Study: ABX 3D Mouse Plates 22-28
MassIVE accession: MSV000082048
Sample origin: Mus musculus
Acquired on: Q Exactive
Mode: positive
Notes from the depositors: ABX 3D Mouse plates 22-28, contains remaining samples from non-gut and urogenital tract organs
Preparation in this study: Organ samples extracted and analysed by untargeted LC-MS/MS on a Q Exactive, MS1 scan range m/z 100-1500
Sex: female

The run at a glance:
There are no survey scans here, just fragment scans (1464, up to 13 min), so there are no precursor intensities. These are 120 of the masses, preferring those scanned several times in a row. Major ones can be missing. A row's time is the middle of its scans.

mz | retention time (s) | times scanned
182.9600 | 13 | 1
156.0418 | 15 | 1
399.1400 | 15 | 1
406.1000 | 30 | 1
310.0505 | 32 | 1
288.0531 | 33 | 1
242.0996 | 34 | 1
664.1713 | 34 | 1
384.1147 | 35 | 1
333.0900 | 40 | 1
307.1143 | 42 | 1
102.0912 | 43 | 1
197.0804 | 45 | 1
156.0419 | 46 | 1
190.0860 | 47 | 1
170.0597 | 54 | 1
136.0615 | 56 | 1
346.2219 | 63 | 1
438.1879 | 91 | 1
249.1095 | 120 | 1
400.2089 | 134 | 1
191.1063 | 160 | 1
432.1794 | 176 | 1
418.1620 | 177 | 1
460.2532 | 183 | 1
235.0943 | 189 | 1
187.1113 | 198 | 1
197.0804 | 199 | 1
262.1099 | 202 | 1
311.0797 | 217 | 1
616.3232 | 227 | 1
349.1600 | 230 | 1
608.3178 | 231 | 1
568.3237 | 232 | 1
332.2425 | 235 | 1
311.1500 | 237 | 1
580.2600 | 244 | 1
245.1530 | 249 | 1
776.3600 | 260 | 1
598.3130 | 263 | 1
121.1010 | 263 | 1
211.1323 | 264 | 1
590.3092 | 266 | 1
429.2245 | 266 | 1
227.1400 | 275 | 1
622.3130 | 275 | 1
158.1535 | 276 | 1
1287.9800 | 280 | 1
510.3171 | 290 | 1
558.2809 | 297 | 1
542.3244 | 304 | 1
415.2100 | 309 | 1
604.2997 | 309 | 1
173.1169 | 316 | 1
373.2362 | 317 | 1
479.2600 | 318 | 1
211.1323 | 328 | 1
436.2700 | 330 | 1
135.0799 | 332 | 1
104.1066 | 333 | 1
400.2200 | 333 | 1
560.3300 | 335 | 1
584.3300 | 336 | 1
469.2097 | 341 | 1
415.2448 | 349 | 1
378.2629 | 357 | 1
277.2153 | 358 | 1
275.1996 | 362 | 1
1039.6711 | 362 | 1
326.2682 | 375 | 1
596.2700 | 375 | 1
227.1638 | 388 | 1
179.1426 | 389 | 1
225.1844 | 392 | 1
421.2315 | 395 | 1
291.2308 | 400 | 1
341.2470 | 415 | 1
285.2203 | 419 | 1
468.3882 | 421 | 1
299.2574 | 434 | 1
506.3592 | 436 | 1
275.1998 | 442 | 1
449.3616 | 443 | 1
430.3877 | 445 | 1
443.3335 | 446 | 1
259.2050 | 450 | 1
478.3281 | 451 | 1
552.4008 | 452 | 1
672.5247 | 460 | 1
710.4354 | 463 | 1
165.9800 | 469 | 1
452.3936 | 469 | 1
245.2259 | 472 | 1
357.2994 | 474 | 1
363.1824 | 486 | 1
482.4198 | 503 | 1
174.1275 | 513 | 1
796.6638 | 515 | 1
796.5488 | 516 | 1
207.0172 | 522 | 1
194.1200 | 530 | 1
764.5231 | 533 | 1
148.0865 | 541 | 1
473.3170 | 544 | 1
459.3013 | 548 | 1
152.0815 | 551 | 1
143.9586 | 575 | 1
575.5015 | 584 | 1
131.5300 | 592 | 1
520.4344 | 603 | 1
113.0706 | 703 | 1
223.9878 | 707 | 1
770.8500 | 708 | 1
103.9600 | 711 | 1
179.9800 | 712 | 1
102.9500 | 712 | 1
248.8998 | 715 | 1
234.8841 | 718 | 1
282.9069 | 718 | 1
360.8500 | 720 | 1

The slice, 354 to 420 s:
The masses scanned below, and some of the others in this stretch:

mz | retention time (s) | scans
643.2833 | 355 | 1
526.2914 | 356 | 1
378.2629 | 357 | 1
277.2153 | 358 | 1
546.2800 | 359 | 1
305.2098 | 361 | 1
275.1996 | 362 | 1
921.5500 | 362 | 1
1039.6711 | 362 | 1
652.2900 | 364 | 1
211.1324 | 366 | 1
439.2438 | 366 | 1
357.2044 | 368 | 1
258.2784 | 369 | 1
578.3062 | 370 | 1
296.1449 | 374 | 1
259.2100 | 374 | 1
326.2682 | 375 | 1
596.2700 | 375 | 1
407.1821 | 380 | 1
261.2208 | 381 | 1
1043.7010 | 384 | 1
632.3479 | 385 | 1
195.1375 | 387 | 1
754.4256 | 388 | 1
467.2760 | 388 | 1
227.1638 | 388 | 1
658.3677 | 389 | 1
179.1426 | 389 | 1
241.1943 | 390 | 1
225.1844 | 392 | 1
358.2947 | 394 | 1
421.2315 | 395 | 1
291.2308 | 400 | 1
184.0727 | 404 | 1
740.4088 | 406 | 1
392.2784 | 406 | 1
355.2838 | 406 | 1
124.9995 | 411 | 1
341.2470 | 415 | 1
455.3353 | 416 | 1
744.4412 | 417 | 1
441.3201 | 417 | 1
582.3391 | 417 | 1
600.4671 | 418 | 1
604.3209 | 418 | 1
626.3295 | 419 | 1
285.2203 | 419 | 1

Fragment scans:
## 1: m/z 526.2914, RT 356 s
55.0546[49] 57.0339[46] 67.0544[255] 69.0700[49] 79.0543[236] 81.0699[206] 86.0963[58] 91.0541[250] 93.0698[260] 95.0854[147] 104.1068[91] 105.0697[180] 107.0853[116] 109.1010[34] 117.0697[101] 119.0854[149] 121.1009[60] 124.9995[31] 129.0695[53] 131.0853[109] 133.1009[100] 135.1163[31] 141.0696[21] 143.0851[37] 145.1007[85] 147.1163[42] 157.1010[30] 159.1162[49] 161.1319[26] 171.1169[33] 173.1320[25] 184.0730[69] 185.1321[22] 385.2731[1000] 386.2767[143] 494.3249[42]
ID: Composition C27H45NO7P+; not identified further. (p = 1.00).
Peaks: m/z 55.0546 C4H7+; m/z 57.0339 C3H5O+; m/z 67.0544 C5H7+; m/z 69.0700 C5H9+; m/z 79.0543 C6H7+; m/z 81.0699 C6H9+; m/z 86.0963 C5H12N+; m/z 91.0541 C7H7+; m/z 93.0698 C7H9+; m/z 95.0854 C7H11+; m/z 104.1068 C5H14NO+; m/z 105.0697 C8H9+; m/z 107.0853 C8H11+; m/z 117.0697 C9H9+; m/z 119.0854 C9H11+; m/z 121.1009 C9H13+; m/z 129.0695 C10H9+; m/z 131.0853 C10H11+; m/z 133.1009 C10H13+; m/z 145.1007 C11H13+; m/z 147.1163 C11H15+; m/z 159.1162 C12H15+; m/z 184.0730 C5H15NO4P+; m/z 385.2731 C25H37O3+

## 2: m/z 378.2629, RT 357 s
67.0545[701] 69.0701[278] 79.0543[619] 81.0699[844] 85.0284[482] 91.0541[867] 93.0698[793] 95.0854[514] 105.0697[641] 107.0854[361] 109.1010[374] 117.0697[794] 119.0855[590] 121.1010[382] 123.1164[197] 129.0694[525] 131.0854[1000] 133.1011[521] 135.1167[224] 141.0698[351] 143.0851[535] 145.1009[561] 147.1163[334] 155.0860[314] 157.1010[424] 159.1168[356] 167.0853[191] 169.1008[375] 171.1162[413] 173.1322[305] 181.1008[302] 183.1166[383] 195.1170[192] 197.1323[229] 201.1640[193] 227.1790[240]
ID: Composition C22H36NO4+; not identified further. (p = 1.00).
Peaks: m/z 67.0545 C5H7+; m/z 69.0701 C5H9+; m/z 79.0543 C6H7+; m/z 81.0699 C6H9+; m/z 85.0284 C4H5O2+; m/z 91.0541 C7H7+; m/z 93.0698 C7H9+; m/z 95.0854 C7H11+; m/z 105.0697 C8H9+; m/z 107.0854 C8H11+; m/z 109.1010 C8H13+; m/z 117.0697 C9H9+; m/z 119.0855 C9H11+; m/z 121.1010 C9H13+; m/z 123.1164 C9H15+; m/z 129.0694 C10H9+; m/z 131.0854 C10H11+; m/z 133.1011 C10H13+; m/z 135.1167 C10H15+; m/z 141.0698 C11H9+; m/z 143.0851 C11H11+; m/z 145.1009 C11H13+; m/z 147.1163 C11H15+; m/z 155.0860 C12H11+; m/z 157.1010 C12H13+; m/z 159.1168 C12H15+; m/z 167.0853 C13H11+; m/z 169.1008 C13H13+; m/z 171.1162 C13H15+; m/z 173.1322 C13H17+; m/z 181.1008 C14H13+; m/z 183.1166 C14H15+; m/z 195.1170 C15H15+; m/z 197.1323 C15H17+; m/z 201.1640 C15H21+; m/z 227.1790 C17H23+

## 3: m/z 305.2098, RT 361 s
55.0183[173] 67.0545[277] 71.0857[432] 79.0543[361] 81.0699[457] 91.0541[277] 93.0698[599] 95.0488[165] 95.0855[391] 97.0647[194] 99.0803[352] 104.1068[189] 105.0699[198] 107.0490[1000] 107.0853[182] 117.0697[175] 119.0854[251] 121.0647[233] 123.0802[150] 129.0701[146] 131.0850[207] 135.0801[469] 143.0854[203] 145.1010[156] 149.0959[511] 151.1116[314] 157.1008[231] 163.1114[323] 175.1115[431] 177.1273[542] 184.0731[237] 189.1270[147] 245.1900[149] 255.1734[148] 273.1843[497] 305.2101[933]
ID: Composition C19H29O3+; not identified further. (p = 0.99).
Peaks: m/z 55.0183 C3H3O+; m/z 67.0545 C5H7+; m/z 71.0857 C5H11+; m/z 79.0543 C6H7+; m/z 81.0699 C6H9+; m/z 91.0541 C7H7+; m/z 93.0698 C7H9+; m/z 95.0488 C6H7O+; m/z 95.0855 C7H11+; m/z 97.0647 C6H9O+; m/z 99.0803 C6H11O+; m/z 105.0699 C8H9+; m/z 107.0490 C7H7O+; m/z 107.0853 C8H11+; m/z 117.0697 C9H9+; m/z 119.0854 C9H11+; m/z 121.0647 C8H9O+; m/z 123.0802 C8H11O+; m/z 129.0701 C10H9+; m/z 131.0850 C10H11+; m/z 135.0801 C9H11O+; m/z 143.0854 C11H11+; m/z 145.1010 C11H13+; m/z 149.0959 C10H13O+; m/z 151.1116 C10H15O+; m/z 157.1008 C12H13+; m/z 163.1114 C11H15O+; m/z 175.1115 C12H15O+; m/z 177.1273 C12H17O+; m/z 189.1270 C13H17O+; m/z 245.1900 C17H25O+ (C2H4O2 lost); m/z 255.1734 C18H23O+; m/z 273.1843 C18H25O2+ (CH4O lost); m/z 305.2101 precursor

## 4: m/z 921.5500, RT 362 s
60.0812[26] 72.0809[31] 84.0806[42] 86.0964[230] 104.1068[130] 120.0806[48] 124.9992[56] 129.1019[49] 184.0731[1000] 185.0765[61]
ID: Low-mass fragments fit 104.1068 C5H14NO+, 86.0964 C5H12N+.

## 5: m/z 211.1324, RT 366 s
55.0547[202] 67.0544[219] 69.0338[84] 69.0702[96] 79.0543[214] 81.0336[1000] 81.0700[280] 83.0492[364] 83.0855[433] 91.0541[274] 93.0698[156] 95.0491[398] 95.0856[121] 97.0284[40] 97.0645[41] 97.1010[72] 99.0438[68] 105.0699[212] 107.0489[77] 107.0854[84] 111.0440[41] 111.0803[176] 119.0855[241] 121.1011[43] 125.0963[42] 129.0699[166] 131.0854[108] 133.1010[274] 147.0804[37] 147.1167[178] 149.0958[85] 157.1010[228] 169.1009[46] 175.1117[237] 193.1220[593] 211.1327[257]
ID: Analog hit: Dodecanedioic acid | O=C(O)CCCCCCCCCCC(=O)O | [M+H-H2O]+ | delta -2.0157 | -H2. That gives C12H19O3+. The scaffold is a hypothesis.
Peaks: m/z 55.0547 C4H7+; m/z 67.0544 C5H7+; m/z 69.0338 C4H5O+; m/z 69.0702 C5H9+; m/z 79.0543 C6H7+; m/z 81.0336 C5H5O+; m/z 81.0700 C6H9+; m/z 83.0492 C5H7O+; m/z 83.0855 C6H11+; m/z 91.0541 C7H7+; m/z 93.0698 C7H9+; m/z 95.0491 C6H7O+; m/z 95.0856 C7H11+; m/z 97.0645 C6H9O+; m/z 97.1010 C7H13+; m/z 105.0699 C8H9+; m/z 107.0854 C8H11+; m/z 111.0803 C7H11O+; m/z 119.0855 C9H11+ (C3H8O3 lost); m/z 121.1011 C9H13+ (C3H6O3 lost); m/z 125.0963 C8H13O+ (C4H6O2 lost); m/z 129.0699 C10H9+; m/z 131.0854 C10H11+; m/z 133.1010 C10H13+ (C2H6O3 lost); m/z 147.0804 C10H11O+; m/z 147.1167 C11H15+ (CH2O2 + H2O lost); m/z 149.0958 C10H13O+ (C2H6O2 lost); m/z 157.1010 C12H13+ (3 H2O lost); m/z 211.1327 precursor

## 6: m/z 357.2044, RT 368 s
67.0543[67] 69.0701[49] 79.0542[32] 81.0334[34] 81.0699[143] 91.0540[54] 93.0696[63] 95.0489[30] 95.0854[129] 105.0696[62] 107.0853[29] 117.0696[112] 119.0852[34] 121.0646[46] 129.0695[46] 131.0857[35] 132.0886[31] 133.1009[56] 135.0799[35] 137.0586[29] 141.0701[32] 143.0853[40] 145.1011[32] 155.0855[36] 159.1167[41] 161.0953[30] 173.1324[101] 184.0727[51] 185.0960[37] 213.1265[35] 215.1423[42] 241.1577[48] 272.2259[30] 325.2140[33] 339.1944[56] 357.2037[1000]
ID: Precursor ion composition C22H29O4+; no structure assigned.
Peaks: m/z 67.0543 C5H7+; m/z 69.0701 C5H9+; m/z 79.0542 C6H7+; m/z 81.0334 C5H5O+; m/z 81.0699 C6H9+; m/z 91.0540 C7H7+; m/z 93.0696 C7H9+; m/z 95.0489 C6H7O+; m/z 95.0854 C7H11+; m/z 105.0696 C8H9+; m/z 107.0853 C8H11+; m/z 117.0696 C9H9+; m/z 119.0852 C9H11+; m/z 121.0646 C8H9O+; m/z 129.0695 C10H9+; m/z 131.0857 C10H11+; m/z 133.1009 C10H13+; m/z 135.0799 C9H11O+; m/z 137.0586 C8H9O2+; m/z 141.0701 C11H9+; m/z 143.0853 C11H11+; m/z 145.1011 C11H13+; m/z 155.0855 C12H11+; m/z 159.1167 C12H15+; m/z 161.0953 C11H13O+; m/z 173.1324 C13H17+; m/z 185.0960 C13H13O+; m/z 213.1265 C15H17O+; m/z 215.1423 C15H19O+; m/z 241.1577 C17H21O+; m/z 339.1944 C22H27O3+ (H2O lost); m/z 357.2037 precursor

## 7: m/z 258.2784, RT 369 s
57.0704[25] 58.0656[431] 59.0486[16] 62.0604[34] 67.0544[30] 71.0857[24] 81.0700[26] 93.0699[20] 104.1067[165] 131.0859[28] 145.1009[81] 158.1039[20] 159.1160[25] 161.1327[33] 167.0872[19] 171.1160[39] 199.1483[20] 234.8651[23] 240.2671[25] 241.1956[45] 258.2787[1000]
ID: Composition C16H36NO+; not identified further. (p = 0.97).
Peaks: m/z 57.0704 C4H9+; m/z 58.0656 C3H8N+; m/z 62.0604 C2H8NO+; m/z 67.0544 C5H7+; m/z 71.0857 C5H11+; m/z 81.0700 C6H9+; m/z 104.1067 C5H14NO+; m/z 258.2787 precursor

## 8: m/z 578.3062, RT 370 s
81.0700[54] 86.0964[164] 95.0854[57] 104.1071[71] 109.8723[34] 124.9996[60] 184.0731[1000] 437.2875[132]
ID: Composition C27H49NO10P+; not identified further. (p = 0.93). Class: Glycerophospholipids. This scan alone may not settle the call.
Peaks: m/z 81.0700 C6H9+; m/z 86.0964 C5H12N+; m/z 95.0854 C7H11+; m/z 104.1071 C5H14NO+; m/z 124.9996 C2H6O4P+; m/z 184.0731 C5H15NO4P+; m/z 437.2875 C25H41O6+

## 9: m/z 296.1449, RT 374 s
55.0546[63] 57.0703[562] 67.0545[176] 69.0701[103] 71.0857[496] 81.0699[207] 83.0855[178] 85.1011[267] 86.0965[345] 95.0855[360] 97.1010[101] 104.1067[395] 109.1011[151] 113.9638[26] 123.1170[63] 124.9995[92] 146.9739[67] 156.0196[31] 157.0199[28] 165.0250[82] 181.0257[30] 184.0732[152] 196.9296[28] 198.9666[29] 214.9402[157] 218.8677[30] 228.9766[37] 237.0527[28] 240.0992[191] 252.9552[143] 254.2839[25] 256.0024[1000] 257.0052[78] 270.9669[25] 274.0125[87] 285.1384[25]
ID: Low-mass fragments fit 109.1011 C8H13+, 104.1067 C5H14NO+, 97.1010 C7H13+, 95.0855 C7H11+, 86.0965 C5H12N+, 85.1011 C6H13+, 83.0855 C6H11+, 81.0699 C6H9+, 71.0857 C5H11+, 69.0701 C5H9+, 67.0545 C5H7+, 57.0703 C4H9+, 55.0546 C4H7+. Commonly read as 104.1067 (choline), though other structures fit.

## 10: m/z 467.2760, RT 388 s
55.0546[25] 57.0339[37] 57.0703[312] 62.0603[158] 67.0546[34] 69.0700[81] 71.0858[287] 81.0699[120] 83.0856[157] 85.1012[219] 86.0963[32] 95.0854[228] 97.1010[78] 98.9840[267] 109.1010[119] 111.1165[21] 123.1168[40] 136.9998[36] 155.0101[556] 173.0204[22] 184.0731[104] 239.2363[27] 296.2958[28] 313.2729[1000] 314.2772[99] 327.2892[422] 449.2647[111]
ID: Ion formula probably C22H44O8P+. (p = 0.68).
Peaks: m/z 57.0703 C4H9+; m/z 69.0700 C5H9+; m/z 71.0858 C5H11+; m/z 81.0699 C6H9+; m/z 83.0856 C6H11+; m/z 85.1012 C6H13+; m/z 95.0854 C7H11+; m/z 97.1010 C7H13+; m/z 98.9840 H4O4P+; m/z 109.1010 C8H13+; m/z 123.1168 C9H15+; m/z 155.0101 C3H8O5P+; m/z 313.2729 C19H37O3+; m/z 327.2892 C20H39O3+; m/z 449.2647 C22H42O7P+ (H2O lost)

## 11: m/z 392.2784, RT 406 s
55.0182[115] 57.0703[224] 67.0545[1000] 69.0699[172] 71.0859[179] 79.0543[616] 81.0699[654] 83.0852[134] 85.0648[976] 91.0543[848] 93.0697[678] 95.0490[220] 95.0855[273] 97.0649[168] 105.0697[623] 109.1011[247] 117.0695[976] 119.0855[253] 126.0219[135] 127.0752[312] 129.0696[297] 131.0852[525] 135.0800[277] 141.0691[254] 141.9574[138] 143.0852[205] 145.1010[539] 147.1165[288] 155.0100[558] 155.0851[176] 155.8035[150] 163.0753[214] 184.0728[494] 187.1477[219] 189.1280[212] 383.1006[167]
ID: Formula only (level 4): ion C23H38NO4+; adduct uncertain.
Peaks: m/z 55.0182 C3H3O+; m/z 57.0703 C4H9+; m/z 67.0545 C5H7+; m/z 69.0699 C5H9+; m/z 71.0859 C5H11+; m/z 79.0543 C6H7+; m/z 81.0699 C6H9+; m/z 83.0852 C6H11+; m/z 85.0648 C5H9O+; m/z 91.0543 C7H7+; m/z 93.0697 C7H9+; m/z 95.0490 C6H7O+; m/z 95.0855 C7H11+; m/z 97.0649 C6H9O+; m/z 105.0697 C8H9+; m/z 109.1011 C8H13+; m/z 117.0695 C9H9+; m/z 119.0855 C9H11+; m/z 127.0752 C7H11O2+; m/z 129.0696 C10H9+; m/z 131.0852 C10H11+; m/z 135.0800 C9H11O+; m/z 141.0691 C11H9+; m/z 143.0852 C11H11+; m/z 145.1010 C11H13+; m/z 147.1165 C11H15+; m/z 155.0851 C12H11+; m/z 163.0753 C10H11O2+; m/z 187.1477 C14H19+; m/z 189.1280 C13H17O+

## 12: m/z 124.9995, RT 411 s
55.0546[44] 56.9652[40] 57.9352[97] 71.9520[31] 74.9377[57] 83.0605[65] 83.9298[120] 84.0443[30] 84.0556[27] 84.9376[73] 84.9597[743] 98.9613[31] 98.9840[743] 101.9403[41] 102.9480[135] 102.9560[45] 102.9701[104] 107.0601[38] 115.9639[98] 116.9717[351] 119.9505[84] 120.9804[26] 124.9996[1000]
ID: Reads as inorganic or metal-containing ion. (p = 0.80)

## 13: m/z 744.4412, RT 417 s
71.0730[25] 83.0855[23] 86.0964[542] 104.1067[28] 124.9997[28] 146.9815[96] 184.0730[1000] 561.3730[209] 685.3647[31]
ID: Low-mass fragments fit 86.0964 C5H12N+. Tentative formulas, best first: C36H68NNaO11P+ 0.15.

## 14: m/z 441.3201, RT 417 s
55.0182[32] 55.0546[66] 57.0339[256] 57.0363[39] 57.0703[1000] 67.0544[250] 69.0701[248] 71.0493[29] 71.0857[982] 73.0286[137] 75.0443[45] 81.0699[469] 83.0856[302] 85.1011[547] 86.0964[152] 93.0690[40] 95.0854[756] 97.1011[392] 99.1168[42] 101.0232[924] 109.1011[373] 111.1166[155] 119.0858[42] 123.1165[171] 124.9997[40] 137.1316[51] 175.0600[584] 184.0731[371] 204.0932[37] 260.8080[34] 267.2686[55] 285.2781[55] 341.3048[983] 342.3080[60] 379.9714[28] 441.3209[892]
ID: Low-mass fragments fit 137.1316 C10H17+, 123.1165 C9H15+, 111.1166 C8H15+, 109.1011 C8H13+, 101.0232 C4H5O3+, 97.1011 C7H13+, 95.0854 C7H11+, 86.0964 C5H12N+, 85.1011 C6H13+, 83.0856 C6H11+, 81.0699 C6H9+, 73.0286 C3H5O2+, 71.0857 C5H11+, 69.0701 C5H9+, 67.0544 C5H7+, 57.0703 C4H9+, 57.0339 C3H5O+, 55.0546 C4H7+.

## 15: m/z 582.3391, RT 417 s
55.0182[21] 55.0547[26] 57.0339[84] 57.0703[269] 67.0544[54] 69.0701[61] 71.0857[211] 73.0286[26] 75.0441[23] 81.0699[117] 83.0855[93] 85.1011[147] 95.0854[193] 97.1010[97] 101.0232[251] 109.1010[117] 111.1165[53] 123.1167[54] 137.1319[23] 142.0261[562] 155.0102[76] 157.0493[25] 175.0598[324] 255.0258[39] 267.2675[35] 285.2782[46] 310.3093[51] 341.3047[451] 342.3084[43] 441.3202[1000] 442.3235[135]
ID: A weak lead: PE 22:1;O2, C27H52NO10P, [M+H]+. (p = 0.89).
Peaks: m/z 57.0339 C3H5O+; m/z 57.0703 C4H9+; m/z 67.0544 C5H7+; m/z 69.0701 C5H9+; m/z 71.0857 C5H11+; m/z 81.0699 C6H9+; m/z 83.0855 C6H11+; m/z 85.1011 C6H13+; m/z 95.0854 C7H11+; m/z 97.1010 C7H13+; m/z 101.0232 C4H5O3+; m/z 109.1010 C8H13+; m/z 111.1165 C8H15+; m/z 123.1167 C9H15+; m/z 142.0261 C2H9NO4P+; m/z 155.0102 C3H8O5P+; m/z 175.0598 C7H11O5+; m/z 285.2782 C18H37O2+; m/z 310.3093 C20H40NO+; m/z 341.3047 C21H41O3+; m/z 441.3202 C25H45O6+

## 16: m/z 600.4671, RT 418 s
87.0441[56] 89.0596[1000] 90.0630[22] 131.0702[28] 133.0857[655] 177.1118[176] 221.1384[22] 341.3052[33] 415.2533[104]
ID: Likely Polidocanol, CCCCCCCCCCCCOCCOCCOCCOCCOCCOCCOCCOCCOCCO or a close isomer (C30H62O10, [M+NH4]+). (p = 0.86). Class: Organooxygen compounds.
Peaks: m/z 87.0441 C4H7O2+; m/z 89.0596 C4H9O2+; m/z 133.0857 C6H13O3+; m/z 177.1118 C8H17O4+; m/z 415.2533 C18H39O10+

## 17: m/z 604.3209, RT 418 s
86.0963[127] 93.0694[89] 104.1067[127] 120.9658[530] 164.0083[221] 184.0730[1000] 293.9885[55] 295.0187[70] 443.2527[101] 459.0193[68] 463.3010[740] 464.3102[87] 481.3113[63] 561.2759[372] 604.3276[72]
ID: Appears at about the same time as scan 15, and together they fit one molecule, C27H52NO10P, as [M+H]+ there and [M+Na]+ here. So this ion is probably C27H52NNaO10P+.
Peaks: m/z 86.0963 C5H12N+; m/z 93.0694 C7H9+; m/z 104.1067 C5H14NO+; m/z 164.0083 C2H8NNaO4P+; m/z 295.0187 C7H13NaO9P+; m/z 443.2527 C21H41NaO6P+; m/z 463.3010 C25H44NaO6+; m/z 464.3102 C21H48NNaO6P+; m/z 481.3113 C25H46NaO7+; m/z 604.3276 precursor

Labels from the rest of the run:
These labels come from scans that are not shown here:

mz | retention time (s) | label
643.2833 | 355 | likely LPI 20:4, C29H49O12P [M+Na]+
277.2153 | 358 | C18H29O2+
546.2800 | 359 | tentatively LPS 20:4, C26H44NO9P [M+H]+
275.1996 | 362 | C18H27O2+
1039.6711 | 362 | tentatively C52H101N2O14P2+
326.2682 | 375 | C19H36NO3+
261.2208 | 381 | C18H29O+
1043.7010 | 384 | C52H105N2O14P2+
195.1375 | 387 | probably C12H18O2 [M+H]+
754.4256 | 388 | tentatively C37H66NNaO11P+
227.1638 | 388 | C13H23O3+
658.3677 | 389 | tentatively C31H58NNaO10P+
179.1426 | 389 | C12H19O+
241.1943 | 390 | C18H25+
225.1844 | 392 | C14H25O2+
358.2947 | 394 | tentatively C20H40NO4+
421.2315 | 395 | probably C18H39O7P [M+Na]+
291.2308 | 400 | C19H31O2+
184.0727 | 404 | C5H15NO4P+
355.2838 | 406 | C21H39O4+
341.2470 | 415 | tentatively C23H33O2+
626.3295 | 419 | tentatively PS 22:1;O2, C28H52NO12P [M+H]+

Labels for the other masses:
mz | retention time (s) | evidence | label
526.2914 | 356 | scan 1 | C27H45NO7P+
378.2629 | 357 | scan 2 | C22H36NO4+
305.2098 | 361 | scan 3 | C19H29O3+
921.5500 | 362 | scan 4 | not assigned
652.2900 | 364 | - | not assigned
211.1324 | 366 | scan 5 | C12H19O3+
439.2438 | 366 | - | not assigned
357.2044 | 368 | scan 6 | C22H29O4+
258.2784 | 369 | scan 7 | C16H36NO+
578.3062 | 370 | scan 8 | probably C27H49NO10P+
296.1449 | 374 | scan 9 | not assigned
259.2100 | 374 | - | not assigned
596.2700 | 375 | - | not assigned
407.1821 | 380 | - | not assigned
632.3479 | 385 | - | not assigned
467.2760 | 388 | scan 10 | tentatively C22H44O8P+
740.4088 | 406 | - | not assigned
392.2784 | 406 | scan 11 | C23H38NO4+
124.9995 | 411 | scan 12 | probably an inorganic or metal-containing ion
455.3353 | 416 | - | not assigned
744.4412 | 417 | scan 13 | not assigned
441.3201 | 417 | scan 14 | not assigned
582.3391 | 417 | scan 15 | tentatively PE 22:1;O2, C27H52NO10P [M+H]+
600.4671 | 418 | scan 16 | likely Polidocanol or an isomer, C30H62O10 [M+NH4]+, usually a lab contaminant
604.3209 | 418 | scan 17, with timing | probably [M+Na]+ of the molecule that gives 582.3391 (tentatively PE 22:1;O2)
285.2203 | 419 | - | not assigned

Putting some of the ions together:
- At 417 s, 2 masses probably come from one molecule, tentatively PE 22:1;O2 (C27H52NO10P): 582.3391 [M+H]+ and 604.3209 [M+Na]+.